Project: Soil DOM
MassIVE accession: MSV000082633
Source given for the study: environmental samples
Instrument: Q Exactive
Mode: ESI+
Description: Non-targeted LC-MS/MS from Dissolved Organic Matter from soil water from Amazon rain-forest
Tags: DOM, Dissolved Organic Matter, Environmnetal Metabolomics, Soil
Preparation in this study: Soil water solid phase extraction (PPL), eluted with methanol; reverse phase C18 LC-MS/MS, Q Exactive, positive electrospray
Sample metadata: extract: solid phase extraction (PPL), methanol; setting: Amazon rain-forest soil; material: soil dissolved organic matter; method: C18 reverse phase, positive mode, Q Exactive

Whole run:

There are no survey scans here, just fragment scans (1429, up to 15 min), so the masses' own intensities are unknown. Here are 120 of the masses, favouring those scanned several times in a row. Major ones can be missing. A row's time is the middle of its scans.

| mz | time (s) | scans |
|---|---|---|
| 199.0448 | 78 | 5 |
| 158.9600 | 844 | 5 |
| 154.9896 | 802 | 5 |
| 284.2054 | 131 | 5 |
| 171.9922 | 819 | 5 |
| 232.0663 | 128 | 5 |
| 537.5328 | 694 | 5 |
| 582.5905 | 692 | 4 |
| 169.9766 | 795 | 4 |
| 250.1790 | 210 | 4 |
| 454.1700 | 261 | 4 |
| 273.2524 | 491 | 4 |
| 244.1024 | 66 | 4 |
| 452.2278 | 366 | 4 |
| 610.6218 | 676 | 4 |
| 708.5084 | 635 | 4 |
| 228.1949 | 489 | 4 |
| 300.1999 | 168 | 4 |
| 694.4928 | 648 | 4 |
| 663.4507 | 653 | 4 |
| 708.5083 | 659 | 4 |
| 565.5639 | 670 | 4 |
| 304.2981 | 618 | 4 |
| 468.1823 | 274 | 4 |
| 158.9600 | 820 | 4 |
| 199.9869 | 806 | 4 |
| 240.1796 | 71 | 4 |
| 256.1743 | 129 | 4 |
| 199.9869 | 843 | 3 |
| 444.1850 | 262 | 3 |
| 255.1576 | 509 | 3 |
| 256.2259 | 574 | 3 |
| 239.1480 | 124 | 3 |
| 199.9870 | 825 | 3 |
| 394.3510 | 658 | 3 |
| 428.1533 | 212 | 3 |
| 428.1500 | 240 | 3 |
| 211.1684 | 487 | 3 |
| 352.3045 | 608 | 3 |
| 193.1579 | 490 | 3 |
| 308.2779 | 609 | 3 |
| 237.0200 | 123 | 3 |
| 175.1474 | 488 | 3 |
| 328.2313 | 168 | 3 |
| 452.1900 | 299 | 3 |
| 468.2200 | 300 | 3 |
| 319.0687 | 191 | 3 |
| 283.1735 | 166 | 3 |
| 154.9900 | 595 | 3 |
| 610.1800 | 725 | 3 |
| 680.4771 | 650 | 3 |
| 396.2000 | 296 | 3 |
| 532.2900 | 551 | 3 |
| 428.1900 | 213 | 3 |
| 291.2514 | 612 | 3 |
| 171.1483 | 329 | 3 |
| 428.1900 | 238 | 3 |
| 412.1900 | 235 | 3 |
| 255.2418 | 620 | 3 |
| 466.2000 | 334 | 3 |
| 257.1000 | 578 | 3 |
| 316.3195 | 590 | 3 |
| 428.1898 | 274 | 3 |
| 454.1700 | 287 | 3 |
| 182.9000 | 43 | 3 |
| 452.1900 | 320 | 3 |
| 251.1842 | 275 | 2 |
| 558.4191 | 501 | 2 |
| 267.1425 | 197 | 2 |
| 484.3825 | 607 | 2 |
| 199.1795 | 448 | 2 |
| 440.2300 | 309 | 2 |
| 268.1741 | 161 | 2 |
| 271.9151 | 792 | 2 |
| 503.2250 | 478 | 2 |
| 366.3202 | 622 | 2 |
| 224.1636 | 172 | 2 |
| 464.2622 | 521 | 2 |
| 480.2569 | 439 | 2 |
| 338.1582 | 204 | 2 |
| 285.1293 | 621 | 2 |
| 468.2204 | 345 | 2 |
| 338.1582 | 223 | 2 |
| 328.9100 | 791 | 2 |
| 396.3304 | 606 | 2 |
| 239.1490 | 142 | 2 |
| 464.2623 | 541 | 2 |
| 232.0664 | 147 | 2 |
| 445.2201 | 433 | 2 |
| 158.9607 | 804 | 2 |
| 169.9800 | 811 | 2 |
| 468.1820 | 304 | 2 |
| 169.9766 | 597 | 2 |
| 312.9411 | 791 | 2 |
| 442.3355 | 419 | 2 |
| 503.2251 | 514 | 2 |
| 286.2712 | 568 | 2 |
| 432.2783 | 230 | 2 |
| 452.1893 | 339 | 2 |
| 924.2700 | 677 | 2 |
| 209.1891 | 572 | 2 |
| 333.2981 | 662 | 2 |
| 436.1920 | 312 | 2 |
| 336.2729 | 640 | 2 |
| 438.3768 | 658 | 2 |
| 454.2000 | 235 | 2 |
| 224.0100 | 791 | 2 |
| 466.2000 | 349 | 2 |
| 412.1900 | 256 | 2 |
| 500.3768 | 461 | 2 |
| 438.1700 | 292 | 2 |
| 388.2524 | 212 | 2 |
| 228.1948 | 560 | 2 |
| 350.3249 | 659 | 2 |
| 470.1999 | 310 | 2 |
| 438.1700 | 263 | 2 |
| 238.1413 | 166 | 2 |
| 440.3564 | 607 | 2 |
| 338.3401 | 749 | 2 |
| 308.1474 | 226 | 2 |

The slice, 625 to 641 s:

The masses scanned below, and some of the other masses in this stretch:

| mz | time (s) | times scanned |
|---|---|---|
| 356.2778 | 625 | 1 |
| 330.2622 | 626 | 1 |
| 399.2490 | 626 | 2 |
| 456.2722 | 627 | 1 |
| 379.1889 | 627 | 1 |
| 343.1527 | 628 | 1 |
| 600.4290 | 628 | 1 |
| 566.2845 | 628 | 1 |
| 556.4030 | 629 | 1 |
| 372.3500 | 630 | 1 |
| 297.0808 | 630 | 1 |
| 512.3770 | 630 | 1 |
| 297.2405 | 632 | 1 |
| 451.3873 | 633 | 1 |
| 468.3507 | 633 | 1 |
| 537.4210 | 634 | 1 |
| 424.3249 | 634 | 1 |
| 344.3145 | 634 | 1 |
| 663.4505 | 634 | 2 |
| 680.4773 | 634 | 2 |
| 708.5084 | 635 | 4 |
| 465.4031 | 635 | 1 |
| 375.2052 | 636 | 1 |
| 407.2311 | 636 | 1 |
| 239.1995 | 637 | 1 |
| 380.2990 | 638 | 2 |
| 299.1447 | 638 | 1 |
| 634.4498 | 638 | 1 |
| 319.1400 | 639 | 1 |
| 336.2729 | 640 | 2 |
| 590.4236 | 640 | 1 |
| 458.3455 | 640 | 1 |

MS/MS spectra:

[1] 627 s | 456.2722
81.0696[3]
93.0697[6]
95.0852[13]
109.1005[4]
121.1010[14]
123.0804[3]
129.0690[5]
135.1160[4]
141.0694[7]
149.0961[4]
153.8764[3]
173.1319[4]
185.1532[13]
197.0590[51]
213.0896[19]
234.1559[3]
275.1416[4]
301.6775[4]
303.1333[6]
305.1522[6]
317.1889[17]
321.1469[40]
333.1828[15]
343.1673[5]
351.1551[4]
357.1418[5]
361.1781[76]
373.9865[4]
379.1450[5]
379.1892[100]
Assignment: Ion formula probably C27H38NO5+.
Peak formulas, by exact mass: m/z 93.0697 C7H9+; m/z 95.0852 C7H11+; m/z 121.1010 C9H13+; m/z 129.0690 C10H9+; m/z 141.0694 C11H9+; m/z 149.0961 C10H13O+; m/z 185.1532 C11H21O2+; m/z 197.0590 C13H9O2+; m/z 213.0896 C14H13O2+; m/z 343.1673 C24H23O2+; m/z 361.1781 C24H25O3+; m/z 379.1892 C24H27O4+

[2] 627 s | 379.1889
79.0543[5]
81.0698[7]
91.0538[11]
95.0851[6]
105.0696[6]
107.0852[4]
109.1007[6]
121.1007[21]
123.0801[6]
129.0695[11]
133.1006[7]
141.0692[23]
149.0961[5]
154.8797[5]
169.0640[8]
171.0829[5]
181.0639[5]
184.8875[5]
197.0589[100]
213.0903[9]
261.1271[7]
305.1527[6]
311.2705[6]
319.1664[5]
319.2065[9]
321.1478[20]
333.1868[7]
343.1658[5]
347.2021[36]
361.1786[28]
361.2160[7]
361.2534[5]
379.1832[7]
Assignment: Ion formula probably C24H27O4+.
Peak formulas, by exact mass: m/z 79.0543 C6H7+; m/z 81.0698 C6H9+; m/z 91.0538 C7H7+; m/z 95.0851 C7H11+; m/z 105.0696 C8H9+; m/z 107.0852 C8H11+; m/z 109.1007 C8H13+; m/z 121.1007 C9H13+; m/z 123.0801 C8H11O+; m/z 129.0695 C10H9+; m/z 133.1006 C10H13+; m/z 141.0692 C11H9+; m/z 149.0961 C10H13O+; m/z 169.0640 C12H9O+; m/z 181.0639 C13H9O+; m/z 197.0589 C13H9O2+; m/z 213.0903 C14H13O2+; m/z 261.1271 C19H17O+; m/z 305.1527 C21H21O2+ (loss of C3H6O2); m/z 321.1478 C21H21O3+ (loss of C3H6O); m/z 361.1786 C24H25O3+ (loss of H2O)
Chance of each structure for C24H26O4 [M+H]+: [3-(2-bicyclo[2.2.1]heptanyl)-2-oxobutyl] 4-phenoxybenzoate, CC(C(=O)COC(=O)c1ccc(Oc2ccccc2)cc1)C1CC2CCC1C2: 13%; something else: 87%

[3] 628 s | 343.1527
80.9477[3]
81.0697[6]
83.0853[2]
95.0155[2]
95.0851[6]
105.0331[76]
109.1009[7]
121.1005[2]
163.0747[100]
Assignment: [M+H]+ of C20H22O5; best candidate, uncertain: Di(propylene glycol) dibenzoate, CC(COCC(C)OC(=O)c1ccccc1)OC(=O)c1ccccc1.
Peak formulas, by exact mass: m/z 81.0697 C6H9+; m/z 95.0851 C7H11+; m/z 105.0331 C7H5O+; m/z 109.1009 C8H13+; m/z 163.0747 C10H11O2+
Chance of each structure for C20H22O5 [M+H]+: Di(propylene glycol) dibenzoate, CC(COCC(C)OC(=O)c1ccccc1)OC(=O)c1ccccc1: 59%; 2-(2-benzoyloxypropoxy)propyl benzoate, CC(COC(=O)c1ccccc1)OCC(C)OC(=O)c1ccccc1: 11%; 3-(3-benzoyloxypropoxy)propyl benzoate, O=C(OCCCOCCCOC(=O)c1ccccc1)c1ccccc1: 10%; 2-(1-benzoyloxypropan-2-yloxy)propyl benzoate, CC(COC(=O)c1ccccc1)OC(C)COC(=O)c1ccccc1: 9%; something else: 11%

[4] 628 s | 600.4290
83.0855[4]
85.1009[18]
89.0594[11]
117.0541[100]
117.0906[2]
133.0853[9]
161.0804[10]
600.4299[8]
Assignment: Tentatively CCCCCCCCCCOCCOCCOCCOCCOCCOCCOCCOCCOCC(=O)OC or a related isomer (C29H58O11, [M+NH4]+).
Peak formulas, by exact mass: m/z 85.1009 C6H13+; m/z 89.0594 C4H9O2+; m/z 117.0541 C5H9O3+; m/z 133.0853 C6H13O3+; m/z 161.0804 C7H13O4+; m/z 600.4299 C29H62NO11+ precursor

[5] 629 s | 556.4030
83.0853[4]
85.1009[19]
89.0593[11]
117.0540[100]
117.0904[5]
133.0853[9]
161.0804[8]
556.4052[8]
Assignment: Tentatively CCCCCCCCCCOCCOCCOCCOCCOCCOCCOCCOCC(=O)OC or a related isomer (C27H54O10, [M+NH4]+). Class: Carboxylic acids and derivatives.
Peak formulas, by exact mass: m/z 83.0853 C6H11+; m/z 85.1009 C6H13+; m/z 89.0593 C4H9O2+; m/z 117.0540 C5H9O3+; m/z 117.0904 C6H13O2+; m/z 133.0853 C6H13O3+; m/z 161.0804 C7H13O4+; m/z 556.4052 C27H58NO10+ precursor

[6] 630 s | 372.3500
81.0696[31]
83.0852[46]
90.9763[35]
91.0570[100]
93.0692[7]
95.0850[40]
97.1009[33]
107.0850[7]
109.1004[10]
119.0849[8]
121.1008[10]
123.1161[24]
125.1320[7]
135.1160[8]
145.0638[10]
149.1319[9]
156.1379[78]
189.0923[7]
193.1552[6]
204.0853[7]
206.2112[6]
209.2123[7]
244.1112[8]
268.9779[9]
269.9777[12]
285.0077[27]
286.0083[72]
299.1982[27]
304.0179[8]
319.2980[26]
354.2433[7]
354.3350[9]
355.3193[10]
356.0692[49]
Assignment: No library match. Formula: undetermined. Low-mass fragments fit 156.1379 C9H18NO+, 149.1319 C11H17+, 135.1160 C10H15+, 125.1320 C9H17+, 123.1161 C9H15+, 121.1008 C9H13+, 119.0849 C9H11+, 109.1004 C8H13+, 107.0850 C8H11+, 97.1009 C7H13+, 95.0850 C7H11+, 93.0692 C7H9+, 83.0852 C6H11+, 81.0696 C6H9+.

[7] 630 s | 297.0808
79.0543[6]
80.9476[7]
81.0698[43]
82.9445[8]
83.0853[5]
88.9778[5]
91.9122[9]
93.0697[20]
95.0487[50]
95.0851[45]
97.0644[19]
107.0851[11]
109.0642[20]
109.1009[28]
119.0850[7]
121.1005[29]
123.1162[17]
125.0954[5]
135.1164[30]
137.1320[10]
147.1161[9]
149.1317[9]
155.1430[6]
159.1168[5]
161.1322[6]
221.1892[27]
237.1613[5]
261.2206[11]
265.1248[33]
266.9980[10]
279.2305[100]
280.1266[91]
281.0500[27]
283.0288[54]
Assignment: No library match. Formula: undetermined. Low-mass fragments fit 161.1322 C12H17+, 109.1009 C8H13+, 97.0644 C6H9O+, 95.0851 C7H11+, 95.0487 C6H7O+, 93.0697 C7H9+, 81.0698 C6H9+, 79.0543 C6H7+.

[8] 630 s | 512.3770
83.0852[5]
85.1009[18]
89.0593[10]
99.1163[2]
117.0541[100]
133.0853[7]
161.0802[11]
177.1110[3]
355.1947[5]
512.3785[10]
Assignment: [M+NH4]+ of C25H50O9; probably CCCCCCCCCCOCCOCCOCCOCCOCCOCCOCC(=O)OC or a near isomer.
Peak formulas, by exact mass: m/z 83.0852 C6H11+; m/z 85.1009 C6H13+; m/z 89.0593 C4H9O2+; m/z 117.0541 C5H9O3+; m/z 133.0853 C6H13O3+; m/z 161.0802 C7H13O4+; m/z 355.1947 C15H31O9+; m/z 512.3785 C25H54NO9+ precursor

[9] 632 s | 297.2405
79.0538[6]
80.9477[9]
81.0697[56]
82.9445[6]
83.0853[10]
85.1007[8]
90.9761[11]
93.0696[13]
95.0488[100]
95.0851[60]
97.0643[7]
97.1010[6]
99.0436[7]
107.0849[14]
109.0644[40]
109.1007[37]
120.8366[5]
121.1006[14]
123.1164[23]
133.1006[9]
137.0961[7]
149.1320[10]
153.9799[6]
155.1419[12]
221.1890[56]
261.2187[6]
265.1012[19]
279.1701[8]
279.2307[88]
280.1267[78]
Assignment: Composition C18H33O3+; not identified further.
Peak formulas, by exact mass: m/z 79.0538 C6H7+; m/z 81.0697 C6H9+; m/z 83.0853 C6H11+; m/z 85.1007 C6H13+; m/z 93.0696 C7H9+; m/z 95.0488 C6H7O+; m/z 95.0851 C7H11+; m/z 97.0643 C6H9O+; m/z 97.1010 C7H13+; m/z 99.0436 C5H7O2+; m/z 107.0849 C8H11+; m/z 109.0644 C7H9O+; m/z 109.1007 C8H13+; m/z 121.1006 C9H13+; m/z 123.1164 C9H15+; m/z 133.1006 C10H13+; m/z 137.0961 C9H13O+; m/z 149.1320 C11H17+; m/z 155.1419 C10H19O+; m/z 221.1890 C15H25O+ (loss of C3H8O2); m/z 279.2307 C18H31O2+ (loss of H2O)
Chance of each structure for C18H32O3 [M+H]+: CCCCCCCCCCC(=O)CCC(=O)CCC(C)=O (in silico): 10%; octadecane-3,6,9-trione, CCCCCCCCCC(=O)CCC(=O)CCC(=O)CC: 3%; something else: 87%

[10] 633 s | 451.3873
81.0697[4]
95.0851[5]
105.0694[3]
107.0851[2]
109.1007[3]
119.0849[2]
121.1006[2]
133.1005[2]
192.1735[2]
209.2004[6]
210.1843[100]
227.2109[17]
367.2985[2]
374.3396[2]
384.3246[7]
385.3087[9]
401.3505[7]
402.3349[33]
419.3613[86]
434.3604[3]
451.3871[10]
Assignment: Composition C27H51N2O3+; not identified further.
Peak formulas, by exact mass: m/z 81.0697 C6H9+; m/z 95.0851 C7H11+; m/z 209.2004 C13H25N2+; m/z 210.1843 C13H24NO+; m/z 227.2109 C13H27N2O+; m/z 384.3246 C26H42NO+; m/z 401.3505 C26H45N2O+; m/z 402.3349 C26H44NO2+; m/z 419.3613 C26H47N2O2+ (loss of CH4O); m/z 451.3871 C27H51N2O3+ precursor

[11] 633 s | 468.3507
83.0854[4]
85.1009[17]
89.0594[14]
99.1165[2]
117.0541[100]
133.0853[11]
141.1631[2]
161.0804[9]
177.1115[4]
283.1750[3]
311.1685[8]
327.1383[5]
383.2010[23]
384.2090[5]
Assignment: [M+NH4]+ of C23H46O8; probably CCCCCCCCCCOCCOCCOCCOCCOCCOCC(=O)OC or a near isomer. Class: Carboxylic acids and derivatives.
Peak formulas, by exact mass: m/z 83.0854 C6H11+; m/z 85.1009 C6H13+; m/z 89.0594 C4H9O2+; m/z 117.0541 C5H9O3+; m/z 133.0853 C6H13O3+; m/z 161.0804 C7H13O4+; m/z 177.1115 C8H17O4+; m/z 311.1685 C13H27O8+

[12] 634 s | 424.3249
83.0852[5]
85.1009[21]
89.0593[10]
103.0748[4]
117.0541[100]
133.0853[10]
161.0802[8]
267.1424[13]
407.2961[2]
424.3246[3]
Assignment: [M+NH4]+ of C21H42O7; probably CCCCCCCCCCOCCOCCOCCOCCOCC(=O)OC or a near isomer. Class: Carboxylic acids and derivatives.
Peak formulas, by exact mass: m/z 83.0852 C6H11+; m/z 85.1009 C6H13+; m/z 89.0593 C4H9O2+; m/z 103.0748 C5H11O2+; m/z 117.0541 C5H9O3+; m/z 133.0853 C6H13O3+; m/z 161.0802 C7H13O4+; m/z 267.1424 C11H23O7+; m/z 424.3246 C21H46NO7+ precursor

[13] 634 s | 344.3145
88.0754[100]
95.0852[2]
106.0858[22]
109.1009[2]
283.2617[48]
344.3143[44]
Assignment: Tentatively N,N-bis(2-hydroxyethyl)hexadecanamide, CCCCCCCCCCCCCCCC(=O)N(CCO)CCO or a related isomer (C20H41NO3, [M+H]+). Class: Fatty Acyls.
Peak formulas, by exact mass: m/z 88.0754 C4H10NO+; m/z 106.0858 C4H12NO2+; m/z 283.2617 C18H35O2+ (loss of C2H7NO); m/z 344.3143 C20H42NO3+ precursor

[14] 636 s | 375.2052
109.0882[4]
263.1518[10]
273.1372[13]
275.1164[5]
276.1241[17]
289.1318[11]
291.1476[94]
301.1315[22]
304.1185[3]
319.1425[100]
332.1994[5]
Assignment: Ion C24H27N2O2+, likely [M+H]+ of C24H26N2O2; structure open.
Peak formulas, by exact mass: m/z 273.1372 C19H17N2+; m/z 275.1164 C18H15N2O+; m/z 276.1241 C18H16N2O+•; m/z 289.1318 C19H17N2O+ (loss of C5H10O); m/z 291.1476 C19H19N2O+ (loss of C5H8O); m/z 301.1315 C20H17N2O+ (loss of C4H10O); m/z 319.1425 C20H19N2O2+ (loss of C4H8); m/z 332.1994 C23H26NO+ (loss of HNCO)

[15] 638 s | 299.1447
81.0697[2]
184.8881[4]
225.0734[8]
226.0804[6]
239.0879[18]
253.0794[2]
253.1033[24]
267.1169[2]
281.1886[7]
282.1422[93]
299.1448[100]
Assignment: Ion C19H23OS+, likely [M+H]+ of C19H22OS; structure open.
Peak formulas, by exact mass: m/z 239.0879 C16H15S+ (loss of C3H8O); m/z 253.1033 C17H17S+ (loss of C2H6O); m/z 282.1422 C19H22S+•; m/z 299.1448 C19H23OS+ precursor

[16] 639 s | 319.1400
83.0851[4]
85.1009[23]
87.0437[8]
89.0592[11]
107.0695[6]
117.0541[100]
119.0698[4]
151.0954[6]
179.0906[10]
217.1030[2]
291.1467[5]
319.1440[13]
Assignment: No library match. Formula: undetermined. Low-mass fragments fit 117.0541 C5H9O3+, 107.0695 C4H11O3+, 89.0592 C4H9O2+, 87.0437 C4H7O2+, 85.1009 C6H13+.

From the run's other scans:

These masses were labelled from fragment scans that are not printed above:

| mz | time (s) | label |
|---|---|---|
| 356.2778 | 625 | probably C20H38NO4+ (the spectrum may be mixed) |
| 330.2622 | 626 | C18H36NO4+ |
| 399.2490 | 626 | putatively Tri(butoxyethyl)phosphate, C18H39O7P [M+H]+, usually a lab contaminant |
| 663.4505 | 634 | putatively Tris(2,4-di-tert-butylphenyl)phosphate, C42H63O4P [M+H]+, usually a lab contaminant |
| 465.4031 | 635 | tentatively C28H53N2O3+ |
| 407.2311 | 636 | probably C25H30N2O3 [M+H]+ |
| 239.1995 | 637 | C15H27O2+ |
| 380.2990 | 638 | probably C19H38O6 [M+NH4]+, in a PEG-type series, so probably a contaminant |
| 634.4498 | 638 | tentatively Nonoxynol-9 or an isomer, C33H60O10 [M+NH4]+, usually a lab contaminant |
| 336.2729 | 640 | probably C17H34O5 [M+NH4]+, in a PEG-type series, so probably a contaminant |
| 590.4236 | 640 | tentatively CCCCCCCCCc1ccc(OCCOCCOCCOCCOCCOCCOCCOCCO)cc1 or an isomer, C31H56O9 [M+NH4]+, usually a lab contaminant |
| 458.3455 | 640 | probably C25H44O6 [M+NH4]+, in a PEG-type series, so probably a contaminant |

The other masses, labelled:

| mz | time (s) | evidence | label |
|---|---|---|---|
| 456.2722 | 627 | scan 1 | tentatively C27H38NO5+ |
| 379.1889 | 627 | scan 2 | tentatively C24H27O4+ |
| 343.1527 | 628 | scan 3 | tentatively Di(propylene glycol) dibenzoate, C20H22O5 [M+H]+, usually a lab contaminant |
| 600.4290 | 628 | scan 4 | tentatively CCCCCCCCCCOCCOCCOCCOCCOCCOCCOCCOCCOCC(=O)OC or an isomer, C29H58O11 [M+NH4]+, usually a lab contaminant |
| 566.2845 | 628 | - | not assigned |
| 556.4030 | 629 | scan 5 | tentatively CCCCCCCCCCOCCOCCOCCOCCOCCOCCOCCOCC(=O)OC or an isomer, C27H54O10 [M+NH4]+, usually a lab contaminant |
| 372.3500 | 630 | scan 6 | not assigned |
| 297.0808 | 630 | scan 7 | not assigned |
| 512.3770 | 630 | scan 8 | likely CCCCCCCCCCOCCOCCOCCOCCOCCOCCOCC(=O)OC or an isomer, C25H50O9 [M+NH4]+, usually a lab contaminant |
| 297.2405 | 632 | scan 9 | C18H33O3+ |
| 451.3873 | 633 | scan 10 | C27H51N2O3+ |
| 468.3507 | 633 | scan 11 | likely CCCCCCCCCCOCCOCCOCCOCCOCCOCC(=O)OC or an isomer, C23H46O8 [M+NH4]+, usually a lab contaminant |
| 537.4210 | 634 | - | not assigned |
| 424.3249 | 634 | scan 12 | likely CCCCCCCCCCOCCOCCOCCOCCOCC(=O)OC or an isomer, C21H42O7 [M+NH4]+, usually a lab contaminant |
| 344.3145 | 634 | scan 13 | tentatively N,N-bis(2-hydroxyethyl)hexadecanamide or an isomer, C20H41NO3 [M+H]+, usually a lab contaminant |
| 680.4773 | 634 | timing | probably [M+NH4]+ of the molecule that gives 663.4505 (putatively Tris(2,4-di-tert-butylphenyl)phosphate), usually a lab contaminant |
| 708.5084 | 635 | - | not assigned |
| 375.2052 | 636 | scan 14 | probably C24H26N2O2 [M+H]+ |
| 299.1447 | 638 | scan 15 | probably C19H22OS [M+H]+ |
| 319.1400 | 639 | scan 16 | not assigned |

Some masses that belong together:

- At 634 s, 2 masses probably come from one molecule, putatively Tris(2,4-di-tert-butylphenyl)phosphate (C42H63O4P), usually a lab contaminant: 663.4505 [M+H]+ and 680.4773 [M+NH4]+.